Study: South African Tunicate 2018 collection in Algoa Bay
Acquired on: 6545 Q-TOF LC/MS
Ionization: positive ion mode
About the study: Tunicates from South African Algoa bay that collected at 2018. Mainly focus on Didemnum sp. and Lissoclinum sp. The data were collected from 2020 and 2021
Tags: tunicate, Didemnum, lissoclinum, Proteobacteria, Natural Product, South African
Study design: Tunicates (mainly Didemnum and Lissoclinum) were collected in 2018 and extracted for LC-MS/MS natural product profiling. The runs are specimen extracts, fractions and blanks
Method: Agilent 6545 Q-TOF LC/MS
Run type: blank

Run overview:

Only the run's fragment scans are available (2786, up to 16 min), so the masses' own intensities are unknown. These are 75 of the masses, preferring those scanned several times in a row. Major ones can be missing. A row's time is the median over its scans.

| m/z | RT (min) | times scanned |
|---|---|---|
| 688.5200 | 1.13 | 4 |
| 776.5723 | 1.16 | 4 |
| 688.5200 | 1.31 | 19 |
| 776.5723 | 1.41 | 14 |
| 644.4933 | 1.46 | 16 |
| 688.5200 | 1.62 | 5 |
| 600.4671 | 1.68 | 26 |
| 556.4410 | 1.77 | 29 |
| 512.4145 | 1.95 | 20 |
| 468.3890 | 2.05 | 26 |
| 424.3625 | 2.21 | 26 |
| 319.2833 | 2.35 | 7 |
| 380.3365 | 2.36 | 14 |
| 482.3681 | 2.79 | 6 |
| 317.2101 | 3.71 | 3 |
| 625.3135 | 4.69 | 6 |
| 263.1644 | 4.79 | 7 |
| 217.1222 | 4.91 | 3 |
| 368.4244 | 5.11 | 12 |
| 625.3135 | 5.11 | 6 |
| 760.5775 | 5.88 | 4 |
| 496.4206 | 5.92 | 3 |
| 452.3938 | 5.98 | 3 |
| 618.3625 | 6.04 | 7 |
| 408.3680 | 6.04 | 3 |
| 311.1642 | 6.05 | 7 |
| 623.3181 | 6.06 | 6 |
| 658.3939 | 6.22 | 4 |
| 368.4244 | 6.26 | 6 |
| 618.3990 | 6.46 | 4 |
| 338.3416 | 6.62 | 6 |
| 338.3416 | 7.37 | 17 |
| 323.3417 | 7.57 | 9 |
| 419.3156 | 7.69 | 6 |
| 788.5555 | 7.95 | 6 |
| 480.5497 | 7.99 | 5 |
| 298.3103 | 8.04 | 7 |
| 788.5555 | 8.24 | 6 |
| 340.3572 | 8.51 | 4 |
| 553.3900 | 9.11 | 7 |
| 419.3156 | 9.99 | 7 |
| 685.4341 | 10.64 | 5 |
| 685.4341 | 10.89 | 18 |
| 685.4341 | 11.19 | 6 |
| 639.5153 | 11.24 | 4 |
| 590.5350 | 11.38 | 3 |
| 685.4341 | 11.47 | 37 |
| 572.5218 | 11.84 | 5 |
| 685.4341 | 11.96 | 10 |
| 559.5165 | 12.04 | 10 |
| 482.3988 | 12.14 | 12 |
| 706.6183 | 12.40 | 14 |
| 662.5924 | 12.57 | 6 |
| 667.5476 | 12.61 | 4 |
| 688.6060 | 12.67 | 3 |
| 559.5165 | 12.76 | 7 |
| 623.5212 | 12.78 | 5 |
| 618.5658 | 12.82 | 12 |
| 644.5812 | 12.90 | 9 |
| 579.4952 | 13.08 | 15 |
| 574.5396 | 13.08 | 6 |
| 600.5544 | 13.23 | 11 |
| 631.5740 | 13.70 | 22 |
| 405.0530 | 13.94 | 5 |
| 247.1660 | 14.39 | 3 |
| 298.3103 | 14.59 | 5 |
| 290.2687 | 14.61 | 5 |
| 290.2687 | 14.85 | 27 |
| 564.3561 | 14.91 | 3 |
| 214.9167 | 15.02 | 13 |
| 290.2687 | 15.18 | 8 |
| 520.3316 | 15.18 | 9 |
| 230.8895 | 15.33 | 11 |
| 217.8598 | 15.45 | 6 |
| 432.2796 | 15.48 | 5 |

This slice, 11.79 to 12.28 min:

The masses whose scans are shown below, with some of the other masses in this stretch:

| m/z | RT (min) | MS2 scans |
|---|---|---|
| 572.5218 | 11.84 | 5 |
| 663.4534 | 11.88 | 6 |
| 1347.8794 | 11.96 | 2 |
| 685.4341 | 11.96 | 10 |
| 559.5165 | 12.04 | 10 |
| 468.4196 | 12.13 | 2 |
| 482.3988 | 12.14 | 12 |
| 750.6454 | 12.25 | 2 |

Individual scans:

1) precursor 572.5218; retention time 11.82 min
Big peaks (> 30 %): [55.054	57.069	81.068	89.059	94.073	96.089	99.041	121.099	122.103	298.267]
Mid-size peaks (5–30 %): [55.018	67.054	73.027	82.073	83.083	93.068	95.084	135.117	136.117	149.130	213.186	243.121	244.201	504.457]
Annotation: Low-mass fragments fit 135.117 C10H15+, 89.059 C4H9O2+, 67.054 C5H7+, 55.054 C4H7+, 55.018 C3H3O+. Possible markers: 89.059 (polyethylene glycol unit).

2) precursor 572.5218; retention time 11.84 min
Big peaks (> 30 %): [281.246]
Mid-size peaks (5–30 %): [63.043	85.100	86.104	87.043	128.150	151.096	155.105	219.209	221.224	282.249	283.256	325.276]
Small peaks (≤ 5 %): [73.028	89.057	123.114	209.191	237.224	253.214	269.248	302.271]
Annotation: Low-mass fragments fit 87.043 C4H7O2+, 63.043 C2H7O2+. Tentative formulas, best first: C34H70NO5+, score 0.15.

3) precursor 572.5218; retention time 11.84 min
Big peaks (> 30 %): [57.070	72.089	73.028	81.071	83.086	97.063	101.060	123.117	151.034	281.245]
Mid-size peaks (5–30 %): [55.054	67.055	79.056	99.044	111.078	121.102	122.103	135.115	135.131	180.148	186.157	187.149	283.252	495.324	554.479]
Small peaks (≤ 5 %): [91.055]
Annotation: Low-mass fragments fit 123.117 C9H15+, 101.060 C5H9O2+, 83.086 C6H11+, 73.028 C3H5O2+, 67.055 C5H7+, 57.070 C4H9+, 55.054 C4H7+. Tentative formulas, best first: C34H70NO5+, score 0.16.

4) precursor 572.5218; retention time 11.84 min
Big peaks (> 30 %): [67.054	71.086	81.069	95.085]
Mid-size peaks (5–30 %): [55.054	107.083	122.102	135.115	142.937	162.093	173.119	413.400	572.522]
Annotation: Low-mass fragments fit 95.085 C7H11+, 71.086 C5H11+, 67.054 C5H7+, 55.054 C4H7+.

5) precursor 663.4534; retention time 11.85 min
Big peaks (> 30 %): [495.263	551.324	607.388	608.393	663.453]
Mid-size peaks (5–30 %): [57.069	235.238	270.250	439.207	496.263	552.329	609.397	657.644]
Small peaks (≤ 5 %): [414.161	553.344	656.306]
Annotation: Composition C42H64O4P+; not identified further. A better scan would help confirm this.

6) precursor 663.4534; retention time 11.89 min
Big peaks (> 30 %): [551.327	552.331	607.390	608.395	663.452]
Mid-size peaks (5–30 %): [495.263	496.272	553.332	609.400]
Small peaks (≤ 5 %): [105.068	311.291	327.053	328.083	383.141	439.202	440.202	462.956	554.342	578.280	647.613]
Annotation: C42H64O4P+; most likely C42H63O4P as [M+H]+. No structure assigned. A better scan would help confirm this.
Structure candidates for C42H63O4P [M+H]+, most likely first:
  Tris(2,4-di-tert-butylphenyl)phosphate, CC(C)(C)c1ccc(OP(=O)(Oc2ccc(C(C)(C)C)cc2C(C)(C)C)Oc2ccc(C(C)(C)C)cc2C(C)(C)C)c(C(C)(C)C)c1, p=0.28
  CC(C)(C)c1cc(OP(=O)(Oc2ccc(C(C)(C)C)cc2C(C)(C)C)Oc2ccc(C(C)(C)C)cc2C(C)(C)C)cc(C(C)(C)C)c1, p=0.03
  not listed, p=0.69
Fragment ions:
  383.141 = C22H24O4P+
  495.263 = C30H40O4P+
  496.272 = C30H41O4P+•
  551.327 = C34H48O4P+
  607.390 = C38H56O4P+
  663.452 = C42H64O4P+ precursor

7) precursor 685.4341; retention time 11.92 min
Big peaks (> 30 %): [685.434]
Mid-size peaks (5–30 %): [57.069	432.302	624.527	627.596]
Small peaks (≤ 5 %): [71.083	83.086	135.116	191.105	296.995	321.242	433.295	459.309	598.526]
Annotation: Composition C42H63NaO4P+; not identified further. Another ion of the same compound would help confirm this.

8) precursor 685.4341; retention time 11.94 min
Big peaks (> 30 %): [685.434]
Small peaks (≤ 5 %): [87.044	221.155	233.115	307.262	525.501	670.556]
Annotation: Ion formula probably C42H63NaO4P+. Another ion of the same compound would help confirm this.

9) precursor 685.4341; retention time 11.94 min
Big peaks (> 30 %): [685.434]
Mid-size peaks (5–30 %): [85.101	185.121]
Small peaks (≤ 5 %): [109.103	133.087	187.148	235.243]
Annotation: Ion formula probably C42H63NaO4P+. Another ion of the same compound would help confirm this.

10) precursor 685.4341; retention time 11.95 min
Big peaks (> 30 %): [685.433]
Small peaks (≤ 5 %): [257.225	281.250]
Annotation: Composition C42H63NaO4P+; not identified further. Another ion of the same compound would help confirm this.

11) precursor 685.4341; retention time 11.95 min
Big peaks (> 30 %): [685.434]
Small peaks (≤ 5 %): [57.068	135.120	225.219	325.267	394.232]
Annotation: Composition C42H63NaO4P+; not identified further. Another ion of the same compound would help confirm this.

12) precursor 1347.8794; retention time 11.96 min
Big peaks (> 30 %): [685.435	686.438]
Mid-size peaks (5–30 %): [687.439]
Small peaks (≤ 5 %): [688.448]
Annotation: Composition C84H126NaO8P2+; not identified further. Another ion of the same compound would help confirm this. Some main peaks are unassigned, so the spectrum may be mixed.

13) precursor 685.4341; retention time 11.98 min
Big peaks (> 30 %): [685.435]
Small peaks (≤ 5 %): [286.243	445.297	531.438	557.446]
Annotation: [M+Na]+ of C42H63O4P; best candidate, uncertain: Tris(2,4-di-tert-butylphenyl)phosphate, CC(C)(C)c1ccc(OP(=O)(Oc2ccc(C(C)(C)C)cc2C(C)(C)C)Oc2ccc(C(C)(C)C)cc2C(C)(C)C)c(C(C)(C)C)c1. Another ion of the same compound would help confirm this.

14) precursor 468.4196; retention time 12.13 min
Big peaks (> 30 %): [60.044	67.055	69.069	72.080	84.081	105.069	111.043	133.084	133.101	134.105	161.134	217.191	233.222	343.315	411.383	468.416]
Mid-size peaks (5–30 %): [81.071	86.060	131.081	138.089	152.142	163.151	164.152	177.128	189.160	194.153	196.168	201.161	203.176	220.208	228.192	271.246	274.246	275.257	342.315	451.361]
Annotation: Low-mass fragments fit 133.101 C10H13+, 131.081 C5H11N2O2+, 86.060 C4H8NO+, 84.081 C5H10N+, 81.071 C6H9+, 72.080 C4H10N+, 69.069 C5H9+, 60.044 C2H6NO+. Possible markers: 84.081 (lysine or pipecolate immonium). Tentative formulas, best first: C32H54NO+, score 0.42.

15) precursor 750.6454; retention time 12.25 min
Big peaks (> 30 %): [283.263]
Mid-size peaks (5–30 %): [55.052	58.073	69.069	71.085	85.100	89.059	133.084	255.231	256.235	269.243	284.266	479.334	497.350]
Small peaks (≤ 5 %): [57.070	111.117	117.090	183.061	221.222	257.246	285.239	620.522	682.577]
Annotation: Low-mass fragments fit 89.059 C4H9O2+, 71.085 C5H11+, 69.069 C5H9+.

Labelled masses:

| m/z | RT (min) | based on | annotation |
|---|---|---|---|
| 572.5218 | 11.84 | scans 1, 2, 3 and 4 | unlabelled |
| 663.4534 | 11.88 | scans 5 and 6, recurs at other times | probably C42H63O4P [M+H]+ (perhaps background, or a peak's tail) |
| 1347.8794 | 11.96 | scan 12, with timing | probably [2M+Na]+ of the molecule that gives 685.4341 (tentatively Tris(2,4-di-tert-butylphenyl)phosphate), usually a lab contaminant |
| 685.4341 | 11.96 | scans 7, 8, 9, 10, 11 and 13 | tentatively Tris(2,4-di-tert-butylphenyl)phosphate, C42H63O4P [M+Na]+, usually a lab contaminant |
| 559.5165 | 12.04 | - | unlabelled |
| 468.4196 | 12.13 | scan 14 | unlabelled |
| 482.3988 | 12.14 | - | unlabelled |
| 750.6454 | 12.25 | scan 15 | unlabelled |

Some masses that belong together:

- At 11.96 min, 2 masses probably come from one molecule, tentatively Tris(2,4-di-tert-butylphenyl)phosphate (C42H63O4P), usually a lab contaminant: 685.4341 [M+Na]+ and 1347.8794 [2M+Na]+.